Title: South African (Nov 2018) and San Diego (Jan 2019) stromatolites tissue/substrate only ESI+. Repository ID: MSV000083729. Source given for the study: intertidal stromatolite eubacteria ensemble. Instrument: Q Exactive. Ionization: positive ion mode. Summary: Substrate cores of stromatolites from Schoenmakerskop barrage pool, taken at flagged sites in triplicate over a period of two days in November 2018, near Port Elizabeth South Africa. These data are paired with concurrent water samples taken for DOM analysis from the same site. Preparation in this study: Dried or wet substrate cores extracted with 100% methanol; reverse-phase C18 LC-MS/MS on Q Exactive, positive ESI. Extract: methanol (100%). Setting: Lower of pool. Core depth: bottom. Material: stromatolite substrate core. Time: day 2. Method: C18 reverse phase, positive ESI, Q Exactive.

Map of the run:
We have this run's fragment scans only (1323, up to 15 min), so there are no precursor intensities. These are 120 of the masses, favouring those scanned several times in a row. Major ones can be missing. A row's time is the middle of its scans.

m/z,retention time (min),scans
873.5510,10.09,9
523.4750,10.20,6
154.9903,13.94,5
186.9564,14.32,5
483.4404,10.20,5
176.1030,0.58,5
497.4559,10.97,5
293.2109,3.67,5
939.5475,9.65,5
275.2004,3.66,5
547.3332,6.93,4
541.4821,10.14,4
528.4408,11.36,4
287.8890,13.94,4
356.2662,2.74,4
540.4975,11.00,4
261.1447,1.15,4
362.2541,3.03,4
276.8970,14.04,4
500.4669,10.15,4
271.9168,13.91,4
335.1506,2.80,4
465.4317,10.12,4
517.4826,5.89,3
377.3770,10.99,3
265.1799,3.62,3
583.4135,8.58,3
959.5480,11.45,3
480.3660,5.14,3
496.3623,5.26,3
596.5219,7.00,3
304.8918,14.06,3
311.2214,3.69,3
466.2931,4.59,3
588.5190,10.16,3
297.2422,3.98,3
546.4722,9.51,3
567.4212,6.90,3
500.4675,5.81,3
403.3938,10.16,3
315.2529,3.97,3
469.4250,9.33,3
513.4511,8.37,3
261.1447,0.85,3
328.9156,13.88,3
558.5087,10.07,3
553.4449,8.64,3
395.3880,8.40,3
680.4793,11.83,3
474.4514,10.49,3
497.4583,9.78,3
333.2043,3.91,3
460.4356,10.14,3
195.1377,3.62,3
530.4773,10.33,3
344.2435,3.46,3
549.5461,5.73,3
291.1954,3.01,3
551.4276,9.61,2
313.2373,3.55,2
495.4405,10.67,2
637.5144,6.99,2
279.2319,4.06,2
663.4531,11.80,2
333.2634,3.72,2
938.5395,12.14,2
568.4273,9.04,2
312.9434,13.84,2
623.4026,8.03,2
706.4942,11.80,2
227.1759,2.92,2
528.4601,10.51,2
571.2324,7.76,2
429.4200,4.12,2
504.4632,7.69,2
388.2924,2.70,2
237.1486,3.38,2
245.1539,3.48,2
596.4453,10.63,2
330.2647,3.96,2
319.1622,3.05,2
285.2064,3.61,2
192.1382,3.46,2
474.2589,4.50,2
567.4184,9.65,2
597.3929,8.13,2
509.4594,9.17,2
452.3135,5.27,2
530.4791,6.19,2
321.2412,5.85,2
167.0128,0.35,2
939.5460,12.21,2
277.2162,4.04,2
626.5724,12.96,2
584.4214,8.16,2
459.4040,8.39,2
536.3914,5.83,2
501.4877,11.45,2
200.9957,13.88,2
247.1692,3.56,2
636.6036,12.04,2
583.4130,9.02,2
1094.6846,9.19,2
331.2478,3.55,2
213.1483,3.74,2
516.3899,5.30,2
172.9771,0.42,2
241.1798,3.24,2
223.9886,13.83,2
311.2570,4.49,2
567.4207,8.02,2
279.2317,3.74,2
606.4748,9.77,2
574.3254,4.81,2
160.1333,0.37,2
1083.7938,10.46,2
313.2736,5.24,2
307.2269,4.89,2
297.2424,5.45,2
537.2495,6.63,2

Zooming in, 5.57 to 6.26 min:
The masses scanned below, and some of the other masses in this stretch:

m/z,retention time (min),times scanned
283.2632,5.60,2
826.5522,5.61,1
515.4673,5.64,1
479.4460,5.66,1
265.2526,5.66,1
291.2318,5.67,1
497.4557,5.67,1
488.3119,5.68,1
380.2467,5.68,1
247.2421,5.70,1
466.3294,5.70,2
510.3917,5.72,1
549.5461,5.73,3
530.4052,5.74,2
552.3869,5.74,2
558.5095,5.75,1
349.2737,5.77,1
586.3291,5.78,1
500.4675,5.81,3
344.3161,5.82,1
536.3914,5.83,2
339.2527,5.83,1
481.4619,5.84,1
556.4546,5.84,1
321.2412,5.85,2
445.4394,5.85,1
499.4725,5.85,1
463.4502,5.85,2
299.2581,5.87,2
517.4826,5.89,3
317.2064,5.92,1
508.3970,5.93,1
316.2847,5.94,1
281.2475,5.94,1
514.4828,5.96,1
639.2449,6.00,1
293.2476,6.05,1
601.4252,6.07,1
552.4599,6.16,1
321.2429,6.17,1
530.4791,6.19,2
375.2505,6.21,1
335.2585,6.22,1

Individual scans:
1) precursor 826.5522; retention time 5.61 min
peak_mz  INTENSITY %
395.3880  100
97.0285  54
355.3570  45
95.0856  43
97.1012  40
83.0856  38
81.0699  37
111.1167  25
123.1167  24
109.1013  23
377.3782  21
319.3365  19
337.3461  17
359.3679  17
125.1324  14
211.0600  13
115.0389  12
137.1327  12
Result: Small ions: 137.1327 C10H17+, 125.1324 C9H17+, 123.1167 C9H15+, 115.0389 C5H7O3+, 111.1167 C8H15+, 109.1013 C8H13+, 97.1012 C7H13+, 97.0285 C5H5O2+, 95.0856 C7H11+, 83.0856 C6H11+, 81.0699 C6H9+. No formula scored well. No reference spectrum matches.

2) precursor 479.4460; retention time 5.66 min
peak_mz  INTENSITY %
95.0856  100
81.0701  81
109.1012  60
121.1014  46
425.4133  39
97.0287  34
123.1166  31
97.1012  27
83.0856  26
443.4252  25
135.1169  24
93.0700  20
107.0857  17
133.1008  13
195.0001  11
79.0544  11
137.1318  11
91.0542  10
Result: Ion formula C31H59O3+; adduct and structure open.
Fragment ions:
79.0544 C6H7+
81.0701 C6H9+
83.0856 C6H11+
91.0542 C7H7+
93.0700 C7H9+
95.0856 C7H11+
97.0287 C5H5O2+
97.1012 C7H13+
107.0857 C8H11+
109.1012 C8H13+
123.1166 C9H15+
133.1008 C10H13+
135.1169 C10H15+
137.1318 C10H17+
425.4133 C31H53+ (loss of 3 H2O)
443.4252 C31H55O+ (loss of 2 H2O)

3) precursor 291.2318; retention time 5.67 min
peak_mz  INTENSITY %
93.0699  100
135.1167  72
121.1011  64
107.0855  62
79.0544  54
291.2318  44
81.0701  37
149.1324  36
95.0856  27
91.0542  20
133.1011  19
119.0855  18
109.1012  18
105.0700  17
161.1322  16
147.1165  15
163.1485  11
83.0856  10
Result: Ion formula C19H31O2+; adduct and structure open.
Fragment ions:
79.0544 C6H7+
81.0701 C6H9+
83.0856 C6H11+
91.0542 C7H7+
93.0699 C7H9+
95.0856 C7H11+
105.0700 C8H9+
107.0855 C8H11+
109.1012 C8H13+
119.0855 C9H11+
133.1011 C10H13+
135.1167 C10H15+
147.1165 C11H15+
149.1324 C11H17+
161.1322 C12H17+
163.1485 C12H19+
291.2318 precursor

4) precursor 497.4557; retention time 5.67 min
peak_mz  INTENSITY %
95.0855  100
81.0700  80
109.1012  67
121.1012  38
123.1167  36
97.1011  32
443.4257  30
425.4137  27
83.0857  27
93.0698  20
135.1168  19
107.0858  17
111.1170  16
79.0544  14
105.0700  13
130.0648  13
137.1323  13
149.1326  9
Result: Ion formula C31H61O4+; adduct and structure open.
Fragment ions:
79.0544 C6H7+
81.0700 C6H9+
83.0857 C6H11+
93.0698 C7H9+
95.0855 C7H11+
97.1011 C7H13+
105.0700 C8H9+
107.0858 C8H11+
109.1012 C8H13+
111.1170 C8H15+
123.1167 C9H15+
135.1168 C10H15+
137.1323 C10H17+
149.1326 C11H17+
425.4137 C31H53+
443.4257 C31H55O+ (loss of 3 H2O)

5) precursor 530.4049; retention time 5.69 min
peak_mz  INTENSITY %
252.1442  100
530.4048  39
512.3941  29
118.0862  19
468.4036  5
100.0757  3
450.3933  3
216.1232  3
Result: Ion formula C29H56NO7+; adduct and structure open.
Candidates for C29H55NO7 [M+H]+, with the chance of each:
CCCCCCCCCC=CCCCCCCCC(=O)OCC(O)COC(OCC[N+](C)(C)C)C(=O)[O-], p=0.37
not listed, p=0.63
Fragment ions:
118.0862 C5H12NO2+
252.1442 C10H22NO6+
468.4036 C28H54NO4+ (loss of CH2O3)
512.3941 C29H54NO6+ (loss of H2O)
530.4048 precursor

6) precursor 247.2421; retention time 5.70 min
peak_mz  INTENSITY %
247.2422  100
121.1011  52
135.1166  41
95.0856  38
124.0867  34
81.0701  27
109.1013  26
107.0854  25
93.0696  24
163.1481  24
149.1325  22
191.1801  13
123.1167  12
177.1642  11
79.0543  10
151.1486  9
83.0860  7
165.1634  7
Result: Ion formula C18H31+; adduct and structure open.
Fragment ions:
79.0543 C6H7+
81.0701 C6H9+
83.0860 C6H11+
93.0696 C7H9+
95.0856 C7H11+
107.0854 C8H11+
109.1013 C8H13+
123.1167 C9H15+
135.1166 C10H15+
149.1325 C11H17+ (loss of C7H14)
151.1486 C11H19+ (loss of C7H12)
163.1481 C12H19+ (loss of C6H12)
165.1634 C12H21+ (loss of C6H10)
177.1642 C13H21+ (loss of C5H10)
191.1801 C14H23+ (loss of C4H8)
247.2422 precursor

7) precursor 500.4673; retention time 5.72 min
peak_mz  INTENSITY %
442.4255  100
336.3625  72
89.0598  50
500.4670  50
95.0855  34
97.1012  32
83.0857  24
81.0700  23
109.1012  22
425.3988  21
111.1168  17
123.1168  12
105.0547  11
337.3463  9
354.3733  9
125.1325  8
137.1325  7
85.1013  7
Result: Ion formula C30H62NO4+; adduct and structure open.
Fragment ions:
81.0700 C6H9+
83.0857 C6H11+
85.1013 C6H13+
95.0855 C7H11+
97.1012 C7H13+
105.0547 C4H9O3+
109.1012 C8H13+
111.1168 C8H15+
123.1168 C9H15+
125.1325 C9H17+
137.1325 C10H17+
336.3625 C23H46N+
337.3463 C23H45O+
354.3733 C23H48NO+
425.3988 C27H53O3+ (loss of C3H9NO)
442.4255 C27H56NO3+ (loss of C3H6O)
500.4670 precursor

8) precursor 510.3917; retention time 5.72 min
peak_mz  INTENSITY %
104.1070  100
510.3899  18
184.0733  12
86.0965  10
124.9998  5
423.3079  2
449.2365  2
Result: Likely the lipid LPC O-18:0 (C26H56NO6P, [M+H]+).
Fragment ions:
86.0965 C5H12N+
104.1070 C5H14NO+
124.9998 C2H6O4P+
184.0733 C5H15NO4P+
510.3899 precursor

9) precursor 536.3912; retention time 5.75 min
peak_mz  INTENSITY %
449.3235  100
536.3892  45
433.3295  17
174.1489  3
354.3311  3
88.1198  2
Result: Best ion formula, uncertain: C29H55NNaO6+. A better scan would help confirm this.
Fragment ions:
449.3235 C25H46NaO5+ (loss of C4H9NO)
536.3892 precursor

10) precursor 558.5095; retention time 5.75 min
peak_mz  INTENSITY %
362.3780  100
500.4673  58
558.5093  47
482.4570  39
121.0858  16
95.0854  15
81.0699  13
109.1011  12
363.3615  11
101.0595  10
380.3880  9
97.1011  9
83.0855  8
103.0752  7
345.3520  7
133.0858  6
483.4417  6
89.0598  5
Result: Best ion formula, uncertain: C33H68NO5+.
Fragment ions:
81.0699 C6H9+
83.0855 C6H11+
95.0854 C7H11+
97.1011 C7H13+
101.0595 C5H9O2+
103.0752 C5H11O2+
109.1011 C8H13+
380.3880 C25H50NO+
482.4570 C30H60NO3+ (loss of C3H8O2)
483.4417 C30H59O4+ (loss of C3H9NO)
500.4673 C30H62NO4+ (loss of C3H6O)
558.5093 precursor

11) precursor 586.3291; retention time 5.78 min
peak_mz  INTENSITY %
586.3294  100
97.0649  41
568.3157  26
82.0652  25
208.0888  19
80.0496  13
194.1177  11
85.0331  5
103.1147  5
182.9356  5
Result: Small ions: 97.0649 C6H9O+, 82.0652 C5H8N+, 80.0496 C5H6N+. Formula candidates: C35H44N3O5+, score 0.23. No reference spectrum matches.

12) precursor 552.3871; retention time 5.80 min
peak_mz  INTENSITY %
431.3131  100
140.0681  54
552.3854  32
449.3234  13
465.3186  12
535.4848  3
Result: Best ion formula, uncertain: C29H55NNaO7+.
Fragment ions:
140.0681 C5H11NNaO2+
431.3131 C25H44NaO4+
449.3234 C25H46NaO5+
465.3186 C25H46NaO6+ (loss of C4H9NO)
552.3854 precursor

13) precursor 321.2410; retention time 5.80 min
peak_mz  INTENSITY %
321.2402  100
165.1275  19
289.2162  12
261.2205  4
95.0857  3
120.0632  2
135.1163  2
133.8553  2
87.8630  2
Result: Neutral losses: C2H4O2 to 261.2205. Small ions: 165.1275 C11H17O+, 135.1163 C10H15+, 95.0857 C7H11+. No formula scored well. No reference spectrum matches.

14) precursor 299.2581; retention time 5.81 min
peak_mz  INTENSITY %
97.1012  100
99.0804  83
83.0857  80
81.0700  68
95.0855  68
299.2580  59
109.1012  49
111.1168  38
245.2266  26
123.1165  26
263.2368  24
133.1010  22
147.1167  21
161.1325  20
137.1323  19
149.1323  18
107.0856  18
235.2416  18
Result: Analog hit: FA 18:2 | [M+H]+ | delta +18.0106 | +H2O. Ion formula C18H35O3+. Suggests water added: a hydrated form, or a less dehydrated ion of the same compound. The formula is firmer than the structure.
Fragment ions:
81.0700 C6H9+
83.0857 C6H11+
95.0855 C7H11+
97.1012 C7H13+
99.0804 C6H11O+
107.0856 C8H11+
109.1012 C8H13+
111.1168 C8H15+
123.1165 C9H15+
133.1010 C10H13+
137.1323 C10H17+
147.1167 C11H15+
149.1323 C11H17+
161.1325 C12H17+
245.2266 C18H29+ (loss of 3 H2O)
263.2368 C18H31O+ (loss of 2 H2O)
299.2580 precursor

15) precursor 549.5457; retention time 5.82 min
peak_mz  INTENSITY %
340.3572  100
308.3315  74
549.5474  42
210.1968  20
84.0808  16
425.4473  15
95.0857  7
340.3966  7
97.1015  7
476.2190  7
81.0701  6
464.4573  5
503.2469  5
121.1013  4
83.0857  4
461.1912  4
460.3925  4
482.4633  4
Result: Small ions: 97.1015 C7H13+, 95.0857 C7H11+, 84.0808 C5H10N+, 81.0701 C6H9+. Formula candidates: C34H69N4O+, score 0.12. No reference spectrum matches.

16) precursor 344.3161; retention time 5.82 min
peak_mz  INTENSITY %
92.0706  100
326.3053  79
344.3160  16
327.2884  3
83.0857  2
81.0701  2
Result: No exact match. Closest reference: Thr-C17:0, CCCCCCCCCCCCCCCCC(=O)NC(C(=O)O)C(C)O ([M+H]+ 372.3108), shifted by -27.9949 (-CO). Formula C20H41NO3, [M+H]+. The link is tentative.
Fragment ions:
81.0701 C6H9+
83.0857 C6H11+
92.0706 C3H10NO2+
326.3053 C20H40NO2+ (loss of H2O)
344.3160 precursor

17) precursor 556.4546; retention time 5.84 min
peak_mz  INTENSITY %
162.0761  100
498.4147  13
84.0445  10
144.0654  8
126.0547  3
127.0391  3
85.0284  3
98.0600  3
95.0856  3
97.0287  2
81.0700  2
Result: Small ions: 162.0761 C6H12NO4+, 144.0654 C6H10NO3+, 84.0445 C4H6NO+. No formula scored well. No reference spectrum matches.

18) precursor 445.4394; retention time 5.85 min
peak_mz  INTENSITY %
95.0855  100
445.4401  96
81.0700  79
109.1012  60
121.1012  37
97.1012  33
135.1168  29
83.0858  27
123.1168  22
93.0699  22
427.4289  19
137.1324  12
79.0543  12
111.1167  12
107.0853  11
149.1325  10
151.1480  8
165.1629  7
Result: Best ion formula, uncertain: C31H57O+.
Fragment ions:
79.0543 C6H7+
81.0700 C6H9+
83.0858 C6H11+
93.0699 C7H9+
95.0855 C7H11+
97.1012 C7H13+
107.0853 C8H11+
109.1012 C8H13+
111.1167 C8H15+
123.1168 C9H15+
135.1168 C10H15+
137.1324 C10H17+
149.1325 C11H17+
151.1480 C11H19+
165.1629 C12H21+
427.4289 C31H55+ (loss of H2O)
445.4401 precursor

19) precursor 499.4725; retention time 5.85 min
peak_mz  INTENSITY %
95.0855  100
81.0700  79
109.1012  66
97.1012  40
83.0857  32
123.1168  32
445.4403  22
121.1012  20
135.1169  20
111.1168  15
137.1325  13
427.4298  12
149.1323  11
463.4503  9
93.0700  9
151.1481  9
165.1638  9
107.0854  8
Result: Ion formula C31H63O4+; adduct and structure open.
Fragment ions:
81.0700 C6H9+
83.0857 C6H11+
93.0700 C7H9+
95.0855 C7H11+
97.1012 C7H13+
107.0854 C8H11+
109.1012 C8H13+
111.1168 C8H15+
123.1168 C9H15+
135.1169 C10H15+
137.1325 C10H17+
149.1323 C11H17+
151.1481 C11H19+
165.1638 C12H21+
427.4298 C31H55+
445.4403 C31H57O+ (loss of 3 H2O)
463.4503 C31H59O2+ (loss of 2 H2O)

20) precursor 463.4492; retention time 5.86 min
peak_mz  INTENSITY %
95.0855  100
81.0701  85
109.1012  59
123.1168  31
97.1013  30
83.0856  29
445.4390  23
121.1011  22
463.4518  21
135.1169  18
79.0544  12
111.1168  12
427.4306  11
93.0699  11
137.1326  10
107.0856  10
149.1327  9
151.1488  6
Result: Ion formula C31H59O2+; adduct and structure open.
Fragment ions:
79.0544 C6H7+
81.0701 C6H9+
83.0856 C6H11+
93.0699 C7H9+
95.0855 C7H11+
97.1013 C7H13+
107.0856 C8H11+
109.1012 C8H13+
111.1168 C8H15+
123.1168 C9H15+
135.1169 C10H15+
137.1326 C10H17+
149.1327 C11H17+
151.1488 C11H19+
427.4306 C31H55+ (loss of 2 H2O)
445.4390 C31H57O+ (loss of H2O)
463.4518 precursor

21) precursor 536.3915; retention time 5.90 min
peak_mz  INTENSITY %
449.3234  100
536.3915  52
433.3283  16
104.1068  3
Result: Best ion formula, uncertain: C29H55NNaO6+. A better scan would help confirm this.
Fragment ions:
433.3283 C25H46NaO4+
449.3234 C25H46NaO5+ (loss of C4H9NO)
536.3915 precursor

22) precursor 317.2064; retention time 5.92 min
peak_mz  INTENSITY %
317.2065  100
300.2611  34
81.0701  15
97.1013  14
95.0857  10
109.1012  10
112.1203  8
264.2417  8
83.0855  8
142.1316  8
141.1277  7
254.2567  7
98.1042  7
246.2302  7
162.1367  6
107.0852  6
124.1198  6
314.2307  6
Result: Small ions: 141.1277 C9H17O+, 109.1012 C8H13+, 107.0852 C8H11+, 97.1013 C7H13+, 95.0857 C7H11+, 83.0855 C6H11+, 81.0701 C6H9+. No formula scored well. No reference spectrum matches.

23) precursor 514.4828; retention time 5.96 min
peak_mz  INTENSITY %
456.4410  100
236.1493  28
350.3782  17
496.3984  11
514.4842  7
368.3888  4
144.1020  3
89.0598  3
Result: Best ion formula, uncertain: C31H64NO4+.
Fragment ions:
350.3782 C24H48N+
456.4410 C28H58NO3+ (loss of C3H6O)
514.4842 precursor

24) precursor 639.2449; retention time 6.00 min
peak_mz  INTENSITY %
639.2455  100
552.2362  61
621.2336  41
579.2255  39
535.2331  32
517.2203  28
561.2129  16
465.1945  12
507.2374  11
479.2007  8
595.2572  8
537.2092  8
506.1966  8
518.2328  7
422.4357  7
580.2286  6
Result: Ion C35H35N4O8+, likely [M+H]+ of C35H34N4O8; structure open.
Fragment ions:
465.1945 C33H25N2O+
479.2007 C33H25N3O+•
506.1966 C32H28NO5+
518.2328 C34H32NO4+
537.2092 C28H31N3O8+•
561.2129 C33H29N4O5+ (loss of C2H6O3)
595.2572 C34H35N4O6+ (loss of CO2)
621.2336 C35H33N4O7+ (loss of H2O)
639.2455 precursor

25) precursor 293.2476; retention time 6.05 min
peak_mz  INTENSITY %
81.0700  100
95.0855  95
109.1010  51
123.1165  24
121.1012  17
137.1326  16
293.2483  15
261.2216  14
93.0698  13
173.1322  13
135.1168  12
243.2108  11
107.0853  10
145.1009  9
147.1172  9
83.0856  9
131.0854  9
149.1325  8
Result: Ion C19H33O2+, likely [M+H]+ of C19H32O2; structure open. Class: Fatty Acyls.
Fragment ions:
81.0700 C6H9+
83.0856 C6H11+
93.0698 C7H9+
95.0855 C7H11+
107.0853 C8H11+
109.1010 C8H13+
123.1165 C9H15+
131.0854 C10H11+
135.1168 C10H15+
137.1326 C10H17+
145.1009 C11H13+
147.1172 C11H15+
149.1325 C11H17+
243.2108 C18H27+
261.2216 C18H29O+ (loss of CH4O)
293.2483 precursor

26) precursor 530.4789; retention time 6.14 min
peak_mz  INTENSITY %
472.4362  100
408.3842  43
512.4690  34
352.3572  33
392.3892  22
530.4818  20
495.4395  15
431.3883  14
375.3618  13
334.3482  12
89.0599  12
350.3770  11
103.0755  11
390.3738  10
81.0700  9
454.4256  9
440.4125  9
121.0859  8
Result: Neutral losses: H2O to 512.4690. Formula candidates: C31H64NO5+, score 0.88. If right, neutral C31H63NO5, [M+H]+. Under C31H64NO5+: peaks explained: 512.4690 C31H62NO4+, 495.4395 C31H59O4+, 472.4362 C28H58NO4+, 454.4256 C28H56NO3+, 431.3883 C29H51O2+, 352.3572 C23H46NO+, 350.3770 C24H48N+, 103.0755 C5H11O2+, 81.0700 C6H9+. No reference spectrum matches.

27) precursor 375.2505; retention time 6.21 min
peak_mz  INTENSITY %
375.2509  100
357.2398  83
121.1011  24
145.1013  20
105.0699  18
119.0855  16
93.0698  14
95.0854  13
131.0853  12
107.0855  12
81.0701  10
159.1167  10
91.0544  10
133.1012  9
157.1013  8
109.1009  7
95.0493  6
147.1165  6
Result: Best ion formula, uncertain: C21H36NaO4+. This spectrum alone may not be enough to confirm it.
Fragment ions:
81.0701 C6H9+
91.0544 C7H7+
93.0698 C7H9+
95.0493 C6H7O+
95.0854 C7H11+
105.0699 C8H9+
107.0855 C8H11+
109.1009 C8H13+
119.0855 C9H11+
131.0853 C10H11+
133.1012 C10H13+
145.1013 C11H13+
147.1165 C11H15+
157.1013 C12H13+
159.1167 C12H15+
357.2398 C21H34NaO3+ (loss of H2O)
375.2509 precursor

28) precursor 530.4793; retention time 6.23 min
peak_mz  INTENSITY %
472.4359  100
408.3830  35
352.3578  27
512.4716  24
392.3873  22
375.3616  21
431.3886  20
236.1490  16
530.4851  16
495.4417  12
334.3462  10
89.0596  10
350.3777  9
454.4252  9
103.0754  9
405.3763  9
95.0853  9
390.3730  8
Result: Neutral losses: H2O + NH3 to 495.4417. Formula candidates: C31H64NO5+, score 0.67. If right, neutral C31H63NO5, [M+H]+. Under C31H64NO5+: assigned ions: 495.4417 C31H59O4+, 472.4359 C28H58NO4+, 454.4252 C28H56NO3+, 431.3886 C29H51O2+, 352.3578 C23H46NO+, 350.3777 C24H48N+, 236.1490 C10H22NO5+, 103.0754 C5H11O2+, 95.0853 C7H11+. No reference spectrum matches.

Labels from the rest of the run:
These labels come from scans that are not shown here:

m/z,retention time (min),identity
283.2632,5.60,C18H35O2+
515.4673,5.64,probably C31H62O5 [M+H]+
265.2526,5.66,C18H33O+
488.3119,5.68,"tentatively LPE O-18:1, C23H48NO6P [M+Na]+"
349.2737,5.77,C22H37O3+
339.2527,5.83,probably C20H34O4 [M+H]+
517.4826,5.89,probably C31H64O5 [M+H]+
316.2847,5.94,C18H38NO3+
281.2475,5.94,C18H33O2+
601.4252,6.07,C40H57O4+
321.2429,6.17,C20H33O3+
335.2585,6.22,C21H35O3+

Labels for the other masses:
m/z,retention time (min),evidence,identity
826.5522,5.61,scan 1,unknown
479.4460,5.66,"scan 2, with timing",probably [M+H-2H2O]+ of the molecule that gives 515.4673 (C31H62O5)
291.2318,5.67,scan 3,C19H31O2+
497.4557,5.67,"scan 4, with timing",probably [M+H-H2O]+ of the molecule that gives 515.4673 (C31H62O5)
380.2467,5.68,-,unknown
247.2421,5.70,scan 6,C18H31+
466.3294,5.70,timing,probably [M+H]+ of the molecule that gives 488.3119 (tentatively LPE O-18:1)
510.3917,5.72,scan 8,"likely LPC O-18:0, C26H56NO6P [M+H]+"
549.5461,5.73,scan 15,unknown
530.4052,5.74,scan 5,C29H56NO7+
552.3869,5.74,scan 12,tentatively C29H55NNaO7+
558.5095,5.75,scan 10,tentatively C33H68NO5+
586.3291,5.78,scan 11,unknown
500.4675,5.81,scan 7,C30H62NO4+
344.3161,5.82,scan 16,probably C20H41NO3 [M+H]+
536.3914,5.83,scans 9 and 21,tentatively C29H55NNaO6+
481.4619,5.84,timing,probably [M+H-2H2O]+ of the molecule that gives 517.4826 (C31H64O5)
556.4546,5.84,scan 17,unknown
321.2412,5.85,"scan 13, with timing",probably [M+H-H2O]+ of the molecule that gives 339.2527 (C20H34O4)
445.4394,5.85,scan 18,tentatively C31H57O+
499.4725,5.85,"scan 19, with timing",probably [M+H-H2O]+ of the molecule that gives 517.4826 (C31H64O5)
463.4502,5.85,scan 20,C31H59O2+
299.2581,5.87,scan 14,C18H35O3+
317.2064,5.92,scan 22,unknown
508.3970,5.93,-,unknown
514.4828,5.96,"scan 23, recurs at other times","tentatively C31H64NO4+ (perhaps background, or a peak's tail)"
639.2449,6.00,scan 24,probably C35H34N4O8 [M+H]+
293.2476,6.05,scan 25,probably C19H32O2 [M+H]+
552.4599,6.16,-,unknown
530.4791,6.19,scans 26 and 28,unknown
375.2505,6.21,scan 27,tentatively C21H36NaO4+

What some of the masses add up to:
- At 5.64 min, 3 masses probably come from one molecule, C31H62O5: 515.4673 [M+H]+, 497.4557 [M+H-H2O]+ and 479.4460 [M+H-2H2O]+.
- At 5.68 min, 2 masses probably come from one molecule, tentatively LPE O-18:1 (C23H48NO6P): 488.3119 [M+Na]+ and 466.3294 [M+H]+.
- At 5.83 min, 2 masses probably come from one molecule, C20H34O4: 339.2527 [M+H]+ and 321.2412 [M+H-H2O]+.
- At 5.89 min, 3 masses probably come from one molecule, C31H64O5: 517.4826 [M+H]+, 499.4725 [M+H-H2O]+ and 481.4619 [M+H-2H2O]+.